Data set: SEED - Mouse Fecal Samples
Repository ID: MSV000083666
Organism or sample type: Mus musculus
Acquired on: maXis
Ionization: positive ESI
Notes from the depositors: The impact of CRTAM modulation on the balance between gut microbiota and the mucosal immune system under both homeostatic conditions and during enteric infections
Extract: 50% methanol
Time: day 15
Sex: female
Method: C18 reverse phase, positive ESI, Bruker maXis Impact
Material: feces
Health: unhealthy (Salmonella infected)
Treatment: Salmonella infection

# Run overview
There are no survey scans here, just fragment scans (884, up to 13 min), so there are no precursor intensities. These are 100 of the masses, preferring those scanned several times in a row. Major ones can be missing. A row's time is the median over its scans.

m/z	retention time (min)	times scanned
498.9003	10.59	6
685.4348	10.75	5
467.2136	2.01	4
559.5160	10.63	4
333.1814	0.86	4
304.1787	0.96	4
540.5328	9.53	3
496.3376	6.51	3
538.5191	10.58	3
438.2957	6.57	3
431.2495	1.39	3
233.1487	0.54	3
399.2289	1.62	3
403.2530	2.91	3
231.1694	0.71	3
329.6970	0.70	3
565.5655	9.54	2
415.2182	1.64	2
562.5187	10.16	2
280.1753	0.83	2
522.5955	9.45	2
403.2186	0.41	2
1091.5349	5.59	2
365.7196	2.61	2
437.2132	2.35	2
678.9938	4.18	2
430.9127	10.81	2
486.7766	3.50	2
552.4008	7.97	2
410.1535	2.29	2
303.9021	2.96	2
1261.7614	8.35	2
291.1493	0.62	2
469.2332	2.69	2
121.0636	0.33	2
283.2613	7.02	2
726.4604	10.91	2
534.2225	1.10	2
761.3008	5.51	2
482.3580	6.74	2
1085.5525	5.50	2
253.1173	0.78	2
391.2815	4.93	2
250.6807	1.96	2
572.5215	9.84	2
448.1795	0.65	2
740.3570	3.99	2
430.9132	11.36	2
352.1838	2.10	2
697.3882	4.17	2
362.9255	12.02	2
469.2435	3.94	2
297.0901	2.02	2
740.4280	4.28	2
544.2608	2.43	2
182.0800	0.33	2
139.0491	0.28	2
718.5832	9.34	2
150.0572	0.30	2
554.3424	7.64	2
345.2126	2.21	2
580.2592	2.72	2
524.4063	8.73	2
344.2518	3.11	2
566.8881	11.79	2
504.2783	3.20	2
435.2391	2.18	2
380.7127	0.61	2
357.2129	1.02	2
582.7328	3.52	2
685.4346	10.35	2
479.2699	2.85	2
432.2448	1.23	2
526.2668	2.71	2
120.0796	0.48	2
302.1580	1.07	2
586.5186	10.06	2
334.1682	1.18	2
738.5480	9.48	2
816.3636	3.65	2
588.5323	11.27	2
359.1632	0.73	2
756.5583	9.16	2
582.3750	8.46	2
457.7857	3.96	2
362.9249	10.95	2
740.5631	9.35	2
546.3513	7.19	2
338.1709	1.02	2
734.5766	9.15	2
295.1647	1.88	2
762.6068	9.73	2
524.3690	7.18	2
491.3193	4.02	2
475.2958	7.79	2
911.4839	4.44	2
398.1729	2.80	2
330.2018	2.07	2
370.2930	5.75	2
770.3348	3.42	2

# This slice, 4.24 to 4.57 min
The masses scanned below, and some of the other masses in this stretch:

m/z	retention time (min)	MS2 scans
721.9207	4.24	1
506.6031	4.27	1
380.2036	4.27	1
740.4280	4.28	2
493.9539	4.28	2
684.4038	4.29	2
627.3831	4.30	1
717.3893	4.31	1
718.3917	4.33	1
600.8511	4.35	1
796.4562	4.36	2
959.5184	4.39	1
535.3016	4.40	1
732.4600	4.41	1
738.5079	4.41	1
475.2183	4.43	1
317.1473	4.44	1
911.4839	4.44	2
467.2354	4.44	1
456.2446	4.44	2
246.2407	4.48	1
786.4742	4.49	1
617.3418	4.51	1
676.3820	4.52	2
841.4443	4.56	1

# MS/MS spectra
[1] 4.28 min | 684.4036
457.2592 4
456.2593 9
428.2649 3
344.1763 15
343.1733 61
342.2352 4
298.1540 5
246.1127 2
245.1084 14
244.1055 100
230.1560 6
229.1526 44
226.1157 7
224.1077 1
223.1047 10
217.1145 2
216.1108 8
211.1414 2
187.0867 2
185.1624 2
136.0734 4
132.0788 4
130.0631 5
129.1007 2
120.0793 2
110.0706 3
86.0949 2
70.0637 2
Likely formula C35H53N7O7 ([M+H]+, ion C35H54N7O7+).
Possible structures for C35H53N7O7 [M+H]+ (probability): CCC(C)C(NC(=O)C(NC(=O)C(Cc1c[nH]c2ccccc12)NC(=O)CN)C(C)C)C(=O)N1CCCC1C(=O)NC(CC(C)C)C(=O)O (in silico): 0.13; none of these: 0.87
Fragment ions: 456.2593 C24H34N5O4+; 244.1055 C13H14N3O2+; 229.1526 C11H21N2O3+; 226.1157 C10H16N3O3+; 223.1047 C11H15N2O3+; 216.1108 C12H14N3O+; 136.0734 C8H10NO+; 130.0631 C9H8N+

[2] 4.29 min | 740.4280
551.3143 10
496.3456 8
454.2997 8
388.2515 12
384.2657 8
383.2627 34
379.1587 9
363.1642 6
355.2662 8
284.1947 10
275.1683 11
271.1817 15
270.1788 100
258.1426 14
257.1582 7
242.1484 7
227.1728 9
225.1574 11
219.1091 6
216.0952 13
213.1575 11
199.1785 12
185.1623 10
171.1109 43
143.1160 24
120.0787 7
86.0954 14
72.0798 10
Low-mass fragments fit 86.0954 C5H12N+, 72.0798 C4H10N+.

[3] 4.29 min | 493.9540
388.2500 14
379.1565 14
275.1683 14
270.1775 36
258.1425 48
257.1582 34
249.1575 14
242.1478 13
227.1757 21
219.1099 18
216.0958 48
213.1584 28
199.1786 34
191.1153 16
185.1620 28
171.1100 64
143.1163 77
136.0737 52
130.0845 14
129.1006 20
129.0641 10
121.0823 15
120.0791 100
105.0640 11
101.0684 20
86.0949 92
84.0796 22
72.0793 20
Low-mass fragments fit 129.0641 C5H9N2O2+, 105.0640 C3H9N2O2+, 86.0949 C5H12N+, 84.0796 C5H10N+, 72.0793 C4H10N+. Commonly read as 86.0949 (leucine or isoleucine immonium), 84.0796 (lysine or pipecolate immonium), though other structures fit.

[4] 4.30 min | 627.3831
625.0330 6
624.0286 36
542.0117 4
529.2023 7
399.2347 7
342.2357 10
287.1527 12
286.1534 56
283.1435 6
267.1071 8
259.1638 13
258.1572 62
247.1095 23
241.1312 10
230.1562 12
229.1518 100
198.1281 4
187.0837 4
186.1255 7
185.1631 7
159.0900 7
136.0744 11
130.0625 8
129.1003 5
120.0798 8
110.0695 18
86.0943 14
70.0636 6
Likely formula C33H50N6O6 ([M+H]+, ion C33H51N6O6+). Likely class: Polypeptides.
Fragment ions: 399.2347 C22H31N4O3+; 342.2357 C17H32N3O4+; 287.1527 C20H19N2+; 286.1534 C16H20N3O2+; 283.1435 C22H19+; 267.1071 C11H15N4O4+; 258.1572 C15H20N3O+; 247.1095 C18H15O+; 241.1312 C15H17N2O+; 229.1518 C11H21N2O3+; 186.1255 C13H16N+; 185.1631 C10H21N2O+; 159.0900 C10H11N2+; 136.0744 C8H10NO+; 129.1003 C6H13N2O+; 110.0695 C5H8N3+; 70.0636 C4H8N+

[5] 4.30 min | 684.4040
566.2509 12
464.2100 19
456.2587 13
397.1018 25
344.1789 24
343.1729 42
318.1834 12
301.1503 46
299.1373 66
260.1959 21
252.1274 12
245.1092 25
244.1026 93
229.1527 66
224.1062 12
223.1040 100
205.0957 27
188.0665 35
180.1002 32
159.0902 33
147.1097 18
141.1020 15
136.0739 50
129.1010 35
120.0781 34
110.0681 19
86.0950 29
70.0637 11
Likely formula C35H53N7O7 ([M+H]+, ion C35H54N7O7+). A better scan would help confirm this.
Possible structures for C35H53N7O7 [M+H]+ (probability): CCC(C)C(NC(=O)C(NC(=O)C(Cc1c[nH]c2ccccc12)NC(=O)CN)C(C)C)C(=O)N1CCCC1C(=O)NC(CC(C)C)C(=O)O (in silico): 0.12; none of these: 0.88
Fragment ions: 464.2100 C21H30N5O7+; 456.2587 C24H34N5O4+; 397.1018 C20H17N2O7+; 299.1373 C17H19N2O3+; 252.1274 C7H18N5O5+; 244.1026 C8H14N5O4+; 229.1527 C11H21N2O3+; 205.0957 C11H13N2O2+; 188.0665 C7H6N7+; 180.1002 C10H14NO2+; 159.0902 C10H11N2+; 141.1020 C7H13N2O+; 136.0739 C8H10NO+; 129.1010 C6H13N2O+; 86.0950 C5H12N+; 70.0637 C4H8N+

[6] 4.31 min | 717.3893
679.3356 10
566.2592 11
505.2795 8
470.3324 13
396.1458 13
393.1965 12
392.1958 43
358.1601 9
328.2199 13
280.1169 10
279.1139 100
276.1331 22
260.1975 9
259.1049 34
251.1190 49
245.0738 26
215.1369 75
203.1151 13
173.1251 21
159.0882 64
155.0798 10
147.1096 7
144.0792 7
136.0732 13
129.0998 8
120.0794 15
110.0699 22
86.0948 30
Low-mass fragments fit 144.0792 C10H10N+, 86.0948 C5H12N+. Commonly read as 86.0948 (leucine or isoleucine immonium), though other structures fit.

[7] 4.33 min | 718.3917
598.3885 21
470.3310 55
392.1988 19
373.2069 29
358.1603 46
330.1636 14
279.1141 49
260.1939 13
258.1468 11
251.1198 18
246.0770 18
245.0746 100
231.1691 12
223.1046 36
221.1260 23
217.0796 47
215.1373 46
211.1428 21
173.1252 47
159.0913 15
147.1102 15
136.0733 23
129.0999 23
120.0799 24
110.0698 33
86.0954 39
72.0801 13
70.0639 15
Low-mass fragments fit 110.0698 C5H8N3+, 86.0954 C5H12N+, 72.0801 C4H10N+, 70.0639 C4H8N+. Commonly read as 110.0698 (histidine immonium), 86.0954 (leucine or isoleucine immonium), though other structures fit.

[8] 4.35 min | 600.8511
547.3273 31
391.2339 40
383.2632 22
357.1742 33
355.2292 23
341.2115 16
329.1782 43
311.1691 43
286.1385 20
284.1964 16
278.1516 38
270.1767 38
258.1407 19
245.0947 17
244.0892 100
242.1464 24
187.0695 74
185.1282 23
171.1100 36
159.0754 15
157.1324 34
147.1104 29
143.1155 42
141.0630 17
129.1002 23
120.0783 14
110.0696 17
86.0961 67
Low-mass fragments fit 157.1324 C8H17N2O+, 147.1104 C6H15N2O2+, 110.0696 C5H8N3+, 86.0961 C5H12N+. Commonly read as 110.0696 (histidine immonium), 86.0961 (leucine or isoleucine immonium), though other structures fit.

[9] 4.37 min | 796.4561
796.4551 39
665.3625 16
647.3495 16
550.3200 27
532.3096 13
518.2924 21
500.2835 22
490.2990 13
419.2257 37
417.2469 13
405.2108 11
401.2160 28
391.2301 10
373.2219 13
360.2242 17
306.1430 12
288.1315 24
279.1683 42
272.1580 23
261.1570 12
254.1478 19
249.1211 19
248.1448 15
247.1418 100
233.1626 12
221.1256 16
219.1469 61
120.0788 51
Likely formula C41H61N7O9 ([M+H]+, ion C41H62N7O9+).
Fragment ions: 796.4551 precursor; 518.2924 C26H40N5O6+; 360.2242 C20H30N3O3+; 288.1315 C15H18N3O3+; 279.1683 C15H23N2O3+; 261.1570 C15H21N2O2+; 254.1478 C12H20N3O3+; 249.1211 C13H17N2O3+; 247.1418 C14H19N2O2+; 233.1626 C14H21N2O+; 221.1256 C12H17N2O2+; 219.1469 C13H19N2O+

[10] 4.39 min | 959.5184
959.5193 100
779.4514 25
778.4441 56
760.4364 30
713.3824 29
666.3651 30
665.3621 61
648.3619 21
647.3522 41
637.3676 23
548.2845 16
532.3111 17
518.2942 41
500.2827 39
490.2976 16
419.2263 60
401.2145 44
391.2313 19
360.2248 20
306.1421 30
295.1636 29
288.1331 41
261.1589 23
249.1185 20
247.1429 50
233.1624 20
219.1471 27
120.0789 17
Neutral losses: C6H12O6 to 779.4514.

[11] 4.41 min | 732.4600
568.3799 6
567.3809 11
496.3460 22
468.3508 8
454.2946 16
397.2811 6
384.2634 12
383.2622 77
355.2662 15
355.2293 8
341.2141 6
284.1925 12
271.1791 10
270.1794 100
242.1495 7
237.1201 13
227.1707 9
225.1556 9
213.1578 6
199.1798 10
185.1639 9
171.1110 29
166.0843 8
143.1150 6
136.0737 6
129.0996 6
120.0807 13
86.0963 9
Likely formula C37H61N7O8 ([M+H]+, ion C37H62N7O8+).
Fragment ions: 454.2946 C17H40N7O7+; 397.2811 C25H37N2O2+; 355.2662 C18H35N4O3+; 271.1791 C17H23N2O+; 270.1794 C13H24N3O3+; 237.1201 C12H17N2O3+; 213.1578 C11H21N2O2+; 199.1798 C11H23N2O+; 185.1639 C10H21N2O+; 171.1110 C8H15N2O2+; 166.0843 C9H12NO2+; 136.0737 C8H10NO+; 86.0963 C5H12N+

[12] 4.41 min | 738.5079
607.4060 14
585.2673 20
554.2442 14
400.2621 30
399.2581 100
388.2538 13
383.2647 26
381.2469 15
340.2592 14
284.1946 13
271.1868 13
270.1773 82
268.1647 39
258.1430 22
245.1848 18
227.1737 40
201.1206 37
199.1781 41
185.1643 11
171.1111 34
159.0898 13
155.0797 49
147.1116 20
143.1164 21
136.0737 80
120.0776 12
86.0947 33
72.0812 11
Low-mass fragments fit 159.0898 C10H11N2+, 86.0947 C5H12N+, 72.0812 C4H10N+. Commonly read as 86.0947 (leucine or isoleucine immonium), though other structures fit.

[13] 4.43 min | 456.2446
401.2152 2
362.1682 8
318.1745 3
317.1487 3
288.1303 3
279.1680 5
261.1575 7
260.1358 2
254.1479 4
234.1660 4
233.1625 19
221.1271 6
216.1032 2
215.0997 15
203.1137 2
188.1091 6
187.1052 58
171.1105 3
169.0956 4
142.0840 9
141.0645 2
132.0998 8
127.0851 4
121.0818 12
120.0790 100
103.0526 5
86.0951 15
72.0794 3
Low-mass fragments fit 86.0951 C5H12N+.

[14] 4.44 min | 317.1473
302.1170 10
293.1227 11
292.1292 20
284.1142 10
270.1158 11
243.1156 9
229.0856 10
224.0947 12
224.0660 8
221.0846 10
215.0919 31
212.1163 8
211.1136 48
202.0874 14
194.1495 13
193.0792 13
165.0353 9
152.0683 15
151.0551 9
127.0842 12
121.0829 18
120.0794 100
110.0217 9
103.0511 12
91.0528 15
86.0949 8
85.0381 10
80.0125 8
Tentative composition C17H21N2O4+.

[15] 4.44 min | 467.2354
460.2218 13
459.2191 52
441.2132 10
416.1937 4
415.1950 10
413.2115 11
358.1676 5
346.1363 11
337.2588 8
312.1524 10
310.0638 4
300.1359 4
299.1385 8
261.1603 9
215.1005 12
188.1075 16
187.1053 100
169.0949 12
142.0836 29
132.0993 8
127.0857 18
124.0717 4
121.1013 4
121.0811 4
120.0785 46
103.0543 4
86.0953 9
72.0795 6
Low-mass fragments fit 86.0953 C5H12N+, 72.0795 C4H10N+.

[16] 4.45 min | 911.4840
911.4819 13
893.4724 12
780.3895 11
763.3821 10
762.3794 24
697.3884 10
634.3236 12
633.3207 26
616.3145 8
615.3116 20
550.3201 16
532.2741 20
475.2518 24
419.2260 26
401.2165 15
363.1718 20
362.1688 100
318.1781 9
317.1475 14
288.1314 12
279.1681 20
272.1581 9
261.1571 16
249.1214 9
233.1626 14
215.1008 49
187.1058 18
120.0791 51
Likely formula C45H66N8O12 ([M+H]+, ion C45H67N8O12+).
Fragment ions: 911.4819 precursor; 893.4724 C45H65N8O11+; 318.1781 C17H24N3O3+; 288.1314 C15H18N3O3+; 279.1681 C15H23N2O3+; 261.1571 C15H21N2O2+; 249.1214 C13H17N2O3+; 233.1626 C14H21N2O+; 187.1058 C8H15N2O3+

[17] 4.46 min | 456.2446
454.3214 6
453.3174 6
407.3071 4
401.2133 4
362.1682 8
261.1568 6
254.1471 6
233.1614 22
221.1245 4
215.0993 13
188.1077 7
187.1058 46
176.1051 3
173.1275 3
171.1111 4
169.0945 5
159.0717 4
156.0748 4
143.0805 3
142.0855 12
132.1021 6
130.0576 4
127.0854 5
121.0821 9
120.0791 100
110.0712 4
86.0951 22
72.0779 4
Low-mass fragments fit 142.0855 C7H12NO2+, 86.0951 C5H12N+. Commonly read as 86.0951 (leucine or isoleucine immonium), though other structures fit.

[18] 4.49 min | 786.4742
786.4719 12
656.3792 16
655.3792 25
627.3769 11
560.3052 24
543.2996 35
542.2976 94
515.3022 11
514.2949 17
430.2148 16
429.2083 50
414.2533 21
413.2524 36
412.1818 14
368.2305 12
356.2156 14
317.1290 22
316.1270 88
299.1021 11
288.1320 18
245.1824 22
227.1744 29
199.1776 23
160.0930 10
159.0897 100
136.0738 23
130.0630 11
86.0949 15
Tentatively CCC(C)C(NC(=O)C(N)CC(C)C)C(=O)NC(CCC(=O)O)C(=O)NC(Cc1c[nH]c2ccccc12)C(=O)NC(CC(C)C)C(=O)NC(CC(C)C)C(=O)O or a related isomer (C40H63N7O9, [M+H]+).
Fragment ions: 786.4719 precursor; 656.3792 C34H52N6O7+•; 560.3052 C28H42N5O7+; 542.2976 C24H42N6O8+•; 515.3022 C24H43N4O8+; 368.2305 C22H30N3O2+; 288.1320 C15H18N3O3+; 227.1744 C12H23N2O2+; 199.1776 C11H23N2O+; 159.0897 C10H11N2+; 136.0738 C8H10NO+; 130.0630 C9H8N+; 86.0949 C5H12N+

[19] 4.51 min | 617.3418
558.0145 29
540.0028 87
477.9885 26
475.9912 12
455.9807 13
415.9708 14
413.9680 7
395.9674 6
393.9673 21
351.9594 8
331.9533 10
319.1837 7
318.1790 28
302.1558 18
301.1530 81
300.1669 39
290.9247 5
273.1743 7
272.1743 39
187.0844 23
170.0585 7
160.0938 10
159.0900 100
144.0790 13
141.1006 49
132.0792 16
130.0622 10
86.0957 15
Likely formula C34H44N6O5 ([M+H]+, ion C34H45N6O5+). Likely class: Polypeptides.
Fragment ions: 318.1790 C17H24N3O3+; 301.1530 C17H21N2O3+; 300.1669 C17H22N3O2+; 272.1743 C16H22N3O+; 187.0844 C11H11N2O+; 170.0585 C11H8NO+; 159.0900 C10H11N2+; 144.0790 C10H10N+; 141.1006 C7H13N2O+; 132.0792 C9H10N+; 86.0957 C5H12N+

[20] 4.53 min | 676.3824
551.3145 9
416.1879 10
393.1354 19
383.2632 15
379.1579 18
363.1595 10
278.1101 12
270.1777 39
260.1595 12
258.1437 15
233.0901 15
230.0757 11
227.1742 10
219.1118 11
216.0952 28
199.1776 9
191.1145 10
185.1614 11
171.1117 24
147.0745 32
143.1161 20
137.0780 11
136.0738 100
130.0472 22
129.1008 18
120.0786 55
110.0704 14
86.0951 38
Low-mass fragments fit 147.0745 C5H11N2O3+, 86.0951 C5H12N+. Commonly read as 86.0951 (leucine or isoleucine immonium), though other structures fit.

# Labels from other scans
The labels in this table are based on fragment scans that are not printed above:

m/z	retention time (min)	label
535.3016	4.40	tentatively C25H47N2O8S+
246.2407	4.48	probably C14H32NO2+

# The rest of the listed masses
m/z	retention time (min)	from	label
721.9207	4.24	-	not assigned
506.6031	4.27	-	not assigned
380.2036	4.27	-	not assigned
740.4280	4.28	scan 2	not assigned
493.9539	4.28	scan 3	not assigned
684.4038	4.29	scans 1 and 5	probably C35H53N7O7 [M+H]+
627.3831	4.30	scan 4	probably C33H50N6O6 [M+H]+
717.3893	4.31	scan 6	not assigned
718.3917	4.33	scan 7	not assigned
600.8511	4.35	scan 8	not assigned
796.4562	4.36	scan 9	probably C41H61N7O9 [M+H]+
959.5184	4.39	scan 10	not assigned
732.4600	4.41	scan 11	probably C37H61N7O8 [M+H]+
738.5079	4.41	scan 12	not assigned
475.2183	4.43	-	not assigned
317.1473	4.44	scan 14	tentatively C17H21N2O4+
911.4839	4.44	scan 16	probably C45H66N8O12 [M+H]+
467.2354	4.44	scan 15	not assigned
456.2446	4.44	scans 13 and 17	not assigned
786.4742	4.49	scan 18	tentatively CCC(C)C(NC(=O)C(N)CC(C)C)C(=O)NC(CCC(=O)O)C(=O)NC(Cc1c[nH]c2ccccc12)C(=O)NC(CC(C)C)C(=O)NC(CC(C)C)C(=O)O or an isomer, C40H63N7O9 [M+H]+
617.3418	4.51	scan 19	probably C34H44N6O5 [M+H]+
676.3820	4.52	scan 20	not assigned
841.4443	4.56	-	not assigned